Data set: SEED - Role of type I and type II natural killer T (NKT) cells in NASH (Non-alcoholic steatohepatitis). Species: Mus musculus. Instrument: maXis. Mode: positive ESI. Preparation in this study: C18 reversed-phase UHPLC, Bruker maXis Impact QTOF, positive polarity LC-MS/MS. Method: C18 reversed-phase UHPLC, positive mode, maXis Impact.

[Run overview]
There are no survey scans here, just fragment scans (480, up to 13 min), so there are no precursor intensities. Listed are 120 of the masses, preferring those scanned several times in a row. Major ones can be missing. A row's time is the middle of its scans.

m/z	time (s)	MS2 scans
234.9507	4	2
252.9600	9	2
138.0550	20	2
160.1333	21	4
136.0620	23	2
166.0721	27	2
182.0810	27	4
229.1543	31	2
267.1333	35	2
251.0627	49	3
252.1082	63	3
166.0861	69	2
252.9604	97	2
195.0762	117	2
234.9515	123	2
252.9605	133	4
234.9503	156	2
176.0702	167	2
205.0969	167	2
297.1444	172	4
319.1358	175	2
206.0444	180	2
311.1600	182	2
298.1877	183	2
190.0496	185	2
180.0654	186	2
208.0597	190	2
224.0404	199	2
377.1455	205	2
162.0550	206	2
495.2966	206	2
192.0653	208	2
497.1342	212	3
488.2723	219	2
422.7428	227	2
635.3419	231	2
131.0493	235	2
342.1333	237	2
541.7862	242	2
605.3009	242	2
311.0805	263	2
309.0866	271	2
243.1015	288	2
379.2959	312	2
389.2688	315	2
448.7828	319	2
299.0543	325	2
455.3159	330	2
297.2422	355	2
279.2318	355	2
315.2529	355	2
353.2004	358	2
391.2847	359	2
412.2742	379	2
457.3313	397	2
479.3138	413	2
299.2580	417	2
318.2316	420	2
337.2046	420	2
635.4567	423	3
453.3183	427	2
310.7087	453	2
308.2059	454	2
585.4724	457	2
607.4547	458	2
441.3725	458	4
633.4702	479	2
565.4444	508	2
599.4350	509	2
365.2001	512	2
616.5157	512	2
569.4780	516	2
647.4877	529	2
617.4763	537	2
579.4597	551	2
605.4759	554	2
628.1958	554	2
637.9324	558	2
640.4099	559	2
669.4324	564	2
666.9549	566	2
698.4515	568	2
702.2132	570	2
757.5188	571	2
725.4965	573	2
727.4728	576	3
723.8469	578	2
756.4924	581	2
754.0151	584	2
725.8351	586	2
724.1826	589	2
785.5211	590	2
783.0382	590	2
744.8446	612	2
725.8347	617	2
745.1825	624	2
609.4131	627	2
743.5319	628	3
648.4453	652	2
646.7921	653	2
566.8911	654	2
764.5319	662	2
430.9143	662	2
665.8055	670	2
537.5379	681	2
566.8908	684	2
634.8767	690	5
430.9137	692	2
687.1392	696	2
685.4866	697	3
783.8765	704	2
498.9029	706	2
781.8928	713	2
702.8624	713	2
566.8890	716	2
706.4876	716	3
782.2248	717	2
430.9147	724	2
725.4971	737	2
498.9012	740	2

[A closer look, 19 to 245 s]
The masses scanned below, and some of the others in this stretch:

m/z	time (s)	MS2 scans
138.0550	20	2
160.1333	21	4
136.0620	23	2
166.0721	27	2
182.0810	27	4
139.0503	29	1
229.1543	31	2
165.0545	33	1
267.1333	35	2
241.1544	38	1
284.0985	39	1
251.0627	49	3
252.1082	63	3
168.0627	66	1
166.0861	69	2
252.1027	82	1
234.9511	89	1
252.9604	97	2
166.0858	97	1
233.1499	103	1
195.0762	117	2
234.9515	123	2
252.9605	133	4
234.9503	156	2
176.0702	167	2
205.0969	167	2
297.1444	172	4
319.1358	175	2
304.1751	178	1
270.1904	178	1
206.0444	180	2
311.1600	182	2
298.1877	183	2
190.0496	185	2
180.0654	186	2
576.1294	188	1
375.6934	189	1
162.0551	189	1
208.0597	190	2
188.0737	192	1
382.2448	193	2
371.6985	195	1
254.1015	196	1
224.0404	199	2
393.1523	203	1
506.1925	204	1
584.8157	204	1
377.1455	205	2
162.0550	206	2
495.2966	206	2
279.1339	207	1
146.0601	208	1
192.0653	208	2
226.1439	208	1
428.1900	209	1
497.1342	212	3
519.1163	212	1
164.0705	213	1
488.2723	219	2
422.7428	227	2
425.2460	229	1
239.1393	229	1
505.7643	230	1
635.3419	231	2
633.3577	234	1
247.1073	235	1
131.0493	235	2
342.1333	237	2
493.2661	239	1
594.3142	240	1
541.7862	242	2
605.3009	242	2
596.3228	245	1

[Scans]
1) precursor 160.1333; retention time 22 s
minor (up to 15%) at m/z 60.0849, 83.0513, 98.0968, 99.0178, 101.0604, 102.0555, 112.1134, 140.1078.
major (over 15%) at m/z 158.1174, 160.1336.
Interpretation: Ion formula C8H18NO2+; adduct and structure open.

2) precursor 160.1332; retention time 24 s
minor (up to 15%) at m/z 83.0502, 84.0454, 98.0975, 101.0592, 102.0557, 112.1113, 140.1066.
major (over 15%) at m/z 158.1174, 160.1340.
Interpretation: Ion formula C8H18NO2+; adduct and structure open.

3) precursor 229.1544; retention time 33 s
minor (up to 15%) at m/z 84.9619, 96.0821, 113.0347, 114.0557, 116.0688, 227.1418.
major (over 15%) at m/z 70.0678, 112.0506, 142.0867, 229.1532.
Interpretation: By mass alone: 142.0867 C7H12NO2+, 113.0347 C4H5N2O2+. Candidate ion formulas, none certain: C11H21N2O3+, score 0.16. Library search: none.

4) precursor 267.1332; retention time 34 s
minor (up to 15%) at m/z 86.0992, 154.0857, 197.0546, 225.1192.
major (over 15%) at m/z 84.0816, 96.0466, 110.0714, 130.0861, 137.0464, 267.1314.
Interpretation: By mass alone: 130.0861 C6H12NO2+, 110.0714 C5H8N3+. Commonly read as 110.0714 (histidine immonium), though other structures fit. Formula: undetermined. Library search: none.

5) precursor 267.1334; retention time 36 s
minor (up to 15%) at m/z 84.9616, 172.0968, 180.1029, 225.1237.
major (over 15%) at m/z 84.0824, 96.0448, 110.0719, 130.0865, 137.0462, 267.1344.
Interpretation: Ion formula C13H19N2O4+; adduct and structure open. Estimated probability 0.93. Likely class: Carboxylic acids and derivatives. A better scan would help confirm this.
Fragment ions: 96.0448 = C5H6NO+ (loss of C8H13NO3); 130.0865 = C6H12NO2+ (loss of C7H7NO2); 137.0462 = C7H7NO2+•; 172.0968 = C8H14NO3+ (loss of C5H5NO); 180.1029 = C10H14NO2+ (loss of C3H5NO2); 225.1237 = C11H17N2O3+ (loss of C2H2O); 267.1344 = precursor
Chance of each structure for C13H18N2O4 [M+H]+: CC(=O)NC(CCCCn1ccc(=O)cc1)C(=O)O (in silico), p=0.10; CC(=O)NC(CCCC[n+]1cccc(O)c1)C(=O)[O-] (in silico), p=0.03; something else, p=0.87

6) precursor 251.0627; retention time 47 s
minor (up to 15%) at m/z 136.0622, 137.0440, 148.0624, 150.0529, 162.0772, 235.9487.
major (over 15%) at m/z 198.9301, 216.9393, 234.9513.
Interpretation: Formula: undetermined. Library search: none.

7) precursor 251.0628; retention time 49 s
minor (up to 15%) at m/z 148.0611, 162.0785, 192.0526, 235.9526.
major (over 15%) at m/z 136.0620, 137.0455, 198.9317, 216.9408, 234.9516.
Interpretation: Formula: undetermined. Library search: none.

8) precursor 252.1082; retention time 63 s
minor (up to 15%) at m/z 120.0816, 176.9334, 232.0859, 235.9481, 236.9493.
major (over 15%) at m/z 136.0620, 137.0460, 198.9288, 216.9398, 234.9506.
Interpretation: Tentatively Deoxyadenosine, Nc1ncnc2c1ncn2C1CC(O)C(CO)O1 (C10H13N5O3, [M+H]+). Estimated probability 0.63.
Fragment ions: 120.0816 = C8H10N+ (loss of C2H4N4O3); 136.0620 = C5H6N5+ (loss of C5H8O3); 137.0460 = C5H5N4O+ (loss of C5H9NO2)
Chance of each structure for C10H13N5O3 [M+H]+: Deoxyadenosine, Nc1ncnc2c1ncn2C1CC(O)C(CO)O1, p=0.63; cordycepin, Nc1ncnc2c1ncn2C1OC(CO)CC1O, p=0.05; 5'-deoxyadenosine, CC1OC(n2cnc3c(N)ncnc32)C(O)C1O, p=0.04; something else, p=0.28

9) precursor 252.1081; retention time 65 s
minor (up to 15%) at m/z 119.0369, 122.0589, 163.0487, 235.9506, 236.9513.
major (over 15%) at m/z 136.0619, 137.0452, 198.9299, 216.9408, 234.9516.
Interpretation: Tentatively Deoxyadenosine, Nc1ncnc2c1ncn2C1CC(O)C(CO)O1 (C10H13N5O3, [M+H]+). Estimated probability 0.63.
Fragment ions: 136.0619 = C5H6N5+ (loss of C5H8O3); 137.0452 = C5H5N4O+ (loss of C5H9NO2)
Chance of each structure for C10H13N5O3 [M+H]+: Deoxyadenosine, Nc1ncnc2c1ncn2C1CC(O)C(CO)O1, p=0.63; cordycepin, Nc1ncnc2c1ncn2C1OC(CO)CC1O, p=0.05; 5'-deoxyadenosine, CC1OC(n2cnc3c(N)ncnc32)C(O)C1O, p=0.04; something else, p=0.28

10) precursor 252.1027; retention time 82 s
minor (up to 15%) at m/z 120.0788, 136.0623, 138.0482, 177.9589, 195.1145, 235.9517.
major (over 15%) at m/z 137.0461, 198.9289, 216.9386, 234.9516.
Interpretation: By mass alone: 136.0623 C5H6N5+. Formula: undetermined. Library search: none.

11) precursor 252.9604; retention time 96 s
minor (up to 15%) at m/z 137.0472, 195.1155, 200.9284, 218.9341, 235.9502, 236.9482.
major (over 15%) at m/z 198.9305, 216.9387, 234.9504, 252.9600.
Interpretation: Likely inorganic or metal-containing ion. Estimated probability 0.80.

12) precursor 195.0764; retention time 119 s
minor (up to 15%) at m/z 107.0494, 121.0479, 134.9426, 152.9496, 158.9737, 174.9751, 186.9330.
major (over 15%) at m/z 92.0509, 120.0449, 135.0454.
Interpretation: Tentatively 4-Aminohippuric acid, Nc1ccc(C(=O)NCC(=O)O)cc1 (C9H10N2O3, [M+H]+). The call may need more than this one scan. Estimated probability 0.57.
Fragment ions: 107.0494 = C7H7O+ (loss of C2H4N2O2); 120.0449 = C7H6NO+ (loss of C2H5NO2)
Chance of each structure for C9H10N2O3 [M+H]+: 4-Aminohippuric acid, Nc1ccc(C(=O)NCC(=O)O)cc1, p=0.57; something else, p=0.43

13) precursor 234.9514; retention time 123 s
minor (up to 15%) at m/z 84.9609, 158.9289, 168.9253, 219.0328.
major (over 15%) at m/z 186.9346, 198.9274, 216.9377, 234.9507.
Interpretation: Likely inorganic or metal-containing ion. Estimated probability 0.80.

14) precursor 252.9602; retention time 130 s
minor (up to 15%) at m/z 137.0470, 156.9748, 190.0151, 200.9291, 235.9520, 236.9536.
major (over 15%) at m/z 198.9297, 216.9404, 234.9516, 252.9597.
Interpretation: Likely inorganic or metal-containing ion. Estimated probability 0.80.

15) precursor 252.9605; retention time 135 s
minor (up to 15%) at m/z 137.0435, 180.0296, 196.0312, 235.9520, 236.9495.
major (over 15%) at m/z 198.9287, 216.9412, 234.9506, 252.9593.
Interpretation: Likely inorganic or metal-containing ion. Estimated probability 0.80.

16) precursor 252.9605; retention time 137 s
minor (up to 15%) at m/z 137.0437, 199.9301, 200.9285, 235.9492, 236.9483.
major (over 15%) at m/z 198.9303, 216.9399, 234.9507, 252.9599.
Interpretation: Likely inorganic or metal-containing ion. Estimated probability 0.80.

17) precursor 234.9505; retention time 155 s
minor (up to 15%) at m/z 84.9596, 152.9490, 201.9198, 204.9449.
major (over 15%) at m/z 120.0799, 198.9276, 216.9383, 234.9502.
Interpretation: Likely inorganic or metal-containing ion. A better scan would help confirm this. Estimated probability 0.78.

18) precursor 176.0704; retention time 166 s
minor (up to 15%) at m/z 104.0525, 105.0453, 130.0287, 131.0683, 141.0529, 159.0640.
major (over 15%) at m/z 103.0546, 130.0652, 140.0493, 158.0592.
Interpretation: Ion formula probably C10H10NO2+. May be an in-source fragment. Estimated probability 0.53.
Fragment ions: 103.0546 = C8H7+ (loss of C2H3NO2); 130.0652 = C9H8N+ (loss of CH2O2); 140.0493 = C10H6N+ (loss of 2 H2O); 158.0592 = C10H8NO+ (loss of H2O)

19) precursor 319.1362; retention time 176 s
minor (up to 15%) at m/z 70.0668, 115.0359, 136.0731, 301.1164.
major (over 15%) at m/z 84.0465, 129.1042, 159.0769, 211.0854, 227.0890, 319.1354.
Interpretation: Formula: undetermined. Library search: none.

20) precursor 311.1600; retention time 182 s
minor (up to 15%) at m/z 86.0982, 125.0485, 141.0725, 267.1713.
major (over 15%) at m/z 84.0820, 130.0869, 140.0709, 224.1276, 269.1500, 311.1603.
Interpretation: Likely formula C15H22N2O5 ([M+H]+, ion C15H23N2O5+). A better scan would help confirm this. Estimated probability 0.78.
Fragment ions: 130.0869 = C6H12NO2+ (loss of C9H11NO3); 140.0709 = C7H10NO2+ (loss of C8H13NO3); 224.1276 = C12H18NO3+ (loss of C3H5NO2); 267.1713 = C14H23N2O3+ (loss of CO2); 269.1500 = C13H21N2O4+ (loss of C2H2O); 311.1603 = precursor

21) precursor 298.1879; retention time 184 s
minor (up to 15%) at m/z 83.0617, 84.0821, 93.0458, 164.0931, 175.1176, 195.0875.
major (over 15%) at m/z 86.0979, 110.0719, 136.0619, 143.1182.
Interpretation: By mass alone: 164.0931 C7H10N5+, 143.1182 C7H15N2O+, 136.0619 C5H6N5+. Commonly read as 136.0619 (protonated adenine), though other structures fit. Formula: undetermined. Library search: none.

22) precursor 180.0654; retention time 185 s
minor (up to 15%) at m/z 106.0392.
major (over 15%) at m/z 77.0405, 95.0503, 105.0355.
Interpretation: Ion formula C9H10NO3+; adduct and structure open. A better scan would help confirm this. Much of the strong signal is not assigned to this ion.

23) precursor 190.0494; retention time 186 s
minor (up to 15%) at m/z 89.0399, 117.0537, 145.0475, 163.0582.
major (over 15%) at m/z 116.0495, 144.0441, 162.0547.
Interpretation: Likely Kynurenic acid, O=C(O)c1cc(=O)c2ccccc2[nH]1 (C10H7NO3, [M+H]+). Estimated probability 0.79. Likely class: Quinolines and derivatives.
Fragment ions: 116.0495 = C8H6N+ (loss of C2H2O3); 144.0441 = C9H6NO+ (loss of CH2O2); 162.0547 = C9H8NO2+ (loss of CO)
Chance of each structure for C10H7NO3 [M+H]+: Kynurenic acid, O=C(O)c1cc(=O)c2ccccc2[nH]1, p=0.79; 8-hydroxy-2-quinolinecarboxylic acid, O=C(O)c1ccc2cccc(O)c2n1, p=0.05; something else, p=0.16

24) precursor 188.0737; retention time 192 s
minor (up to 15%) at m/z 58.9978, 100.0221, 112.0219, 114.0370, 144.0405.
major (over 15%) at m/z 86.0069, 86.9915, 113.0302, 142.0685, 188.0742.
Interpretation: Likely formula C8H13NO2S ([M+H]+, ion C8H14NO2S+). Estimated probability 0.83. Likely class: Carboxylic acids and derivatives.
Fragment ions: 86.0069 = C3H4NS+ (loss of C5H10O2); 100.0221 = C4H6NS+ (loss of C4H8O2); 112.0219 = C5H6NS+ (loss of C3H8O2); 114.0370 = C5H8NS+ (loss of C3H6O2); 142.0685 = C7H12NS+ (loss of CH2O2); 188.0742 = precursor
Chance of each structure for C8H13NO2S [M+H]+: 2-butan-2-yl-4,5-dihydro-1,3-thiazole-4-carboxylic acid, CCC(C)C1=NC(C(=O)O)CS1, p=0.45; CCCCC1=NC(C(=O)O)CS1 (in silico), p=0.05; CCC1(C)C=NC(C(=O)O)CS1 (in silico), p=0.03; something else, p=0.47

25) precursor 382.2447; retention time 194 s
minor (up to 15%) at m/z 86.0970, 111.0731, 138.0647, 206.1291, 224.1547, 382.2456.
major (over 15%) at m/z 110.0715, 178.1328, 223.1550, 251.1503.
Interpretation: Likely formula C18H31N5O4 ([M+H]+, ion C18H32N5O4+). Estimated probability 0.99. Likely class: Polypeptides.
Fragment ions: 86.0970 = C5H12N+; 110.0715 = C5H8N3+; 206.1291 = C11H16N3O+ (loss of C7H16N2O3); 223.1550 = C11H19N4O+ (loss of C7H13NO3); 251.1503 = C12H19N4O2+ (loss of C6H13NO2); 382.2456 = precursor
Chance of each structure for C18H31N5O4 [M+H]+: CC(C)CC(NC(=O)C(CC(C)C)NC(=O)C(N)Cc1cnc[nH]1)C(=O)O, p=0.16; CCC(C)C(NC(=O)C(CC(C)C)NC(=O)C(N)Cc1cnc[nH]1)C(=O)O, p=0.08; CCC(C)C(NC(=O)C(NC(=O)C(N)Cc1cnc[nH]1)C(C)CC)C(=O)O, p=0.08; CCC(C)C(NC(=O)C(N)Cc1cnc[nH]1)C(=O)NC(CC(C)C)C(=O)O, p=0.06; something else, p=0.62

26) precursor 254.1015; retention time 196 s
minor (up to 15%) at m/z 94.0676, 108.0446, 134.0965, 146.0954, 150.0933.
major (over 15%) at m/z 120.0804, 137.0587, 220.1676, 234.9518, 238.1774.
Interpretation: Losses from the precursor: C6H10O4 to 108.0446. By mass alone: 134.0965 C9H12N+, 120.0804 C8H10N+, 108.0446 C6H6NO+. Commonly read as 120.0804 (phenylalanine immonium), though other structures fit. Formula: undetermined. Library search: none.

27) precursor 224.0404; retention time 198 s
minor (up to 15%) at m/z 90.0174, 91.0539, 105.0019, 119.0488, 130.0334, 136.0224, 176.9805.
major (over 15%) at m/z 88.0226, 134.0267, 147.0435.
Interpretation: Ion formula probably C7H14NO3S2+. The call may need more than this one scan.

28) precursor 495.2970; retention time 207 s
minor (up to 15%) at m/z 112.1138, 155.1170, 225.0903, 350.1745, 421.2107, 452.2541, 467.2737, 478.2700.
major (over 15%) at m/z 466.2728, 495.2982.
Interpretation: Likely formula C28H38N4O4 ([M+H]+, ion C28H39N4O4+). Estimated probability 0.77. Likely class: Macrolactams.
Fragment ions: 155.1170 = C8H15N2O+; 225.0903 = C15H13O2+; 350.1745 = C22H24NO3+ (loss of C6H15N3O); 421.2107 = C25H29N2O4+ (loss of C3H10N2); 452.2541 = C26H34N3O4+ (loss of C2H5N); 478.2700 = C28H36N3O4+ (loss of NH3); 495.2982 = precursor
Chance of each structure for C28H38N4O4 [M+H]+: O=C1CC2NCCCNCCCCN(CCCN1)C(=O)CCc1ccc(O)c(c1)Oc1ccc2cc1 (in silico), p=0.17; something else, p=0.83

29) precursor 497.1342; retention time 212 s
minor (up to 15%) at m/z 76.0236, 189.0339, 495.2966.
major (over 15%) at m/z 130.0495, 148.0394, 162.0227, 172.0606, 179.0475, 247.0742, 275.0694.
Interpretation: Likely formula C20H24N4O9S ([M+H]+, ion C20H25N4O9S+). Estimated probability 0.80. Likely class: Carboxylic acids and derivatives.
Fragment ions: 130.0495 = C5H8NO3+; 148.0394 = C8H6NO2+; 162.0227 = C5H8NO3S+; 172.0606 = C7H10NO4+; 247.0742 = C9H15N2O4S+
Chance of each structure for C20H24N4O9S [M+H]+: CC(=O)NC(CCC(=O)NC(CSC(=O)c1ccccc1NC=O)C(=O)NCC(=O)O)C(=O)O (in silico), p=0.10; something else, p=0.90

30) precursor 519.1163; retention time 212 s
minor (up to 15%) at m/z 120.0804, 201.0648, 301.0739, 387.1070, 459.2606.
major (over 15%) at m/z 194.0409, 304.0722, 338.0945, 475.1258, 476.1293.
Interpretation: Comes out with scan 29, and together they fit one molecule, C20H24N4O9S, as [M+H]+ there and [M+Na]+ here. So this ion is probably C20H24N4NaO9S+.
Fragment ions: 120.0804 = C8H10N+; 194.0409 = C4H8N3O6+; 475.1258 = C19H24N4NaO7S+ (loss of CO2)

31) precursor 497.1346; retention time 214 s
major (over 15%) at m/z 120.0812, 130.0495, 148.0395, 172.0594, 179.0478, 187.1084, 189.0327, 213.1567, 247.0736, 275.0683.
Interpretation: Likely formula C20H24N4O9S ([M+H]+, ion C20H25N4O9S+). Estimated probability 0.76. Likely class: Carboxylic acids and derivatives.
Fragment ions: 120.0812 = C8H10N+; 130.0495 = C5H8NO3+; 148.0395 = C8H6NO2+; 172.0594 = C5H8N4O3+•; 187.1084 = C8H15N2O3+; 247.0736 = C15H9N3O+•
Chance of each structure for C20H24N4O9S [M+H]+: CC(=O)NC(CCC(=O)NC(CSC(=O)c1ccccc1NC=O)C(=O)NCC(=O)O)C(=O)O (in silico), p=0.10; something else, p=0.90

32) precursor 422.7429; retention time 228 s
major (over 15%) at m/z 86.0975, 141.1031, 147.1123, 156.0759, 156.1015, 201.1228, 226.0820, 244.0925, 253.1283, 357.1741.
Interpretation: By mass alone: 156.1015 C8H14NO2+, 147.1123 C6H15N2O2+. Formula: undetermined. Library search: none.

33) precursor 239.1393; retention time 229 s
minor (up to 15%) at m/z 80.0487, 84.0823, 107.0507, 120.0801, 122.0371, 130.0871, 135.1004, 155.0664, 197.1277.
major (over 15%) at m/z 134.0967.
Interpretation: By mass alone: 134.0967 C9H12N+. Candidate ion formulas, none certain: C12H19N2O3+, score 0.08. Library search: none.

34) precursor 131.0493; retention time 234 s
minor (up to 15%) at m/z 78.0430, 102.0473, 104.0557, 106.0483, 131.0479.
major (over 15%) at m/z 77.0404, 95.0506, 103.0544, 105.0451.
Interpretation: Ion formula probably C9H7O+. A better scan would help confirm this.

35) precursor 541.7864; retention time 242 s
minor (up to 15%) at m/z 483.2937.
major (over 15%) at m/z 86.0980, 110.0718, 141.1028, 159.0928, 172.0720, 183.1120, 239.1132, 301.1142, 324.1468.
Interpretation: By mass alone: 172.0720 C6H10N3O3+, 141.1028 C7H13N2O+. Formula: undetermined. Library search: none.

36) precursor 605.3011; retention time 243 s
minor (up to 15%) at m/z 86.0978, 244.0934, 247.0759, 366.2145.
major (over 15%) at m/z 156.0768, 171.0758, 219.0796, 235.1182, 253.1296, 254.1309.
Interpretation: By mass alone: 156.0768 C6H10N3O2+. Formula: undetermined. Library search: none.

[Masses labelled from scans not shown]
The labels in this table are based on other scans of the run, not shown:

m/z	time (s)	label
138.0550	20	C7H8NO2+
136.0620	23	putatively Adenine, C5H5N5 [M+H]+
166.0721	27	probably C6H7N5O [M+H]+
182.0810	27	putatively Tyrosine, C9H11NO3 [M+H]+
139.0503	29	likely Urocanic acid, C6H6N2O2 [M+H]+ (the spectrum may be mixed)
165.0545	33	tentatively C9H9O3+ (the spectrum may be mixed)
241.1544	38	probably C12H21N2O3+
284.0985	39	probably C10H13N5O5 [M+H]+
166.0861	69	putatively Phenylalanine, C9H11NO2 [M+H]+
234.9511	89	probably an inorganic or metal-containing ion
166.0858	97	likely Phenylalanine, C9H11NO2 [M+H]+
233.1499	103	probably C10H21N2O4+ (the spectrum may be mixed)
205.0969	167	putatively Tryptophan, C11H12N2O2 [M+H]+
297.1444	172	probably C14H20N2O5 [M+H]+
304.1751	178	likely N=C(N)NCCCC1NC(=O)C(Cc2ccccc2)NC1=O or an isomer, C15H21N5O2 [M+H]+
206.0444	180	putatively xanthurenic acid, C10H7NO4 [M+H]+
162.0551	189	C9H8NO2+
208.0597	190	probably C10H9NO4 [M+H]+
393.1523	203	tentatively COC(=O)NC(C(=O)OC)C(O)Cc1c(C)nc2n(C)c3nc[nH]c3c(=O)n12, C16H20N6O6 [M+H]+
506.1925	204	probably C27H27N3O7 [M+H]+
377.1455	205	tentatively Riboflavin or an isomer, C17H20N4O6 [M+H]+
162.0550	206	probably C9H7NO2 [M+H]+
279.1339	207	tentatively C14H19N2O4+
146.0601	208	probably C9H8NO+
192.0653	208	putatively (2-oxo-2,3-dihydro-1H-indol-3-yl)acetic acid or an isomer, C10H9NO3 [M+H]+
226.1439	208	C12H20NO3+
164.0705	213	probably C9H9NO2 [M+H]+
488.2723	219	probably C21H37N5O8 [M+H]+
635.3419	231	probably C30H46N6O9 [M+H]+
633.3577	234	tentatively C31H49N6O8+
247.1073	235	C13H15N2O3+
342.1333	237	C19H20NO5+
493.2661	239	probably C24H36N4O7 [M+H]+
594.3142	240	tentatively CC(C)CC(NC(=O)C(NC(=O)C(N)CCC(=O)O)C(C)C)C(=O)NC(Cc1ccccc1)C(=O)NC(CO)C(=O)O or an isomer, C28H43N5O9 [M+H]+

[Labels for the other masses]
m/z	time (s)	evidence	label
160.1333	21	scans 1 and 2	probably C8H18NO2+
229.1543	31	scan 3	no label
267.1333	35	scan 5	probably C13H19N2O4+
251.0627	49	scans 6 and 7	no label
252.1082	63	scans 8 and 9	tentatively Deoxyadenosine, C10H13N5O3 [M+H]+
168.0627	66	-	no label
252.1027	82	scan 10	no label
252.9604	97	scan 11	probably an inorganic or metal-containing ion
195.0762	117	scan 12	tentatively 4-Aminohippuric acid, C9H10N2O3 [M+H]+
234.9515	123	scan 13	probably an inorganic or metal-containing ion
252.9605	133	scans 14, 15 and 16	probably an inorganic or metal-containing ion
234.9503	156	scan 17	probably an inorganic or metal-containing ion
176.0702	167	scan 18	tentatively C10H10NO2+
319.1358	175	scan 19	no label
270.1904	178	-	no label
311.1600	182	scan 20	probably C15H22N2O5 [M+H]+
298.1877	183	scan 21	no label
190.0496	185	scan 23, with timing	likely Kynurenic acid, C10H7NO3 [M+H]+, though it may just be [M+H-H2O]+ of the molecule that gives 208.0597 (C10H9NO4)
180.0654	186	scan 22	probably C9H10NO3+ (the spectrum may be mixed)
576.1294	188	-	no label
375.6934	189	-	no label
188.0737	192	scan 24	probably C8H13NO2S [M+H]+
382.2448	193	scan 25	probably C18H31N5O4 [M+H]+
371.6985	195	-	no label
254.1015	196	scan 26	no label
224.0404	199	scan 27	tentatively C7H14NO3S2+
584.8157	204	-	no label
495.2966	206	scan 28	probably C28H38N4O4 [M+H]+
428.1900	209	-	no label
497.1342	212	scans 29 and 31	probably C20H24N4O9S [M+H]+
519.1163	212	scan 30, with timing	probably [M+Na]+ of the molecule that gives 497.1342 (C20H24N4O9S)
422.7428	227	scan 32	no label
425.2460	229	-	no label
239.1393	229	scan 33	no label
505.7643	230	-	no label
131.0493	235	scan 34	tentatively C9H7O+
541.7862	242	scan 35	no label
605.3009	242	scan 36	no label
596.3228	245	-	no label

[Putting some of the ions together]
- At 212 s, 2 masses probably come from one molecule, C20H24N4O9S: 497.1342 [M+H]+ and 519.1163 [M+Na]+.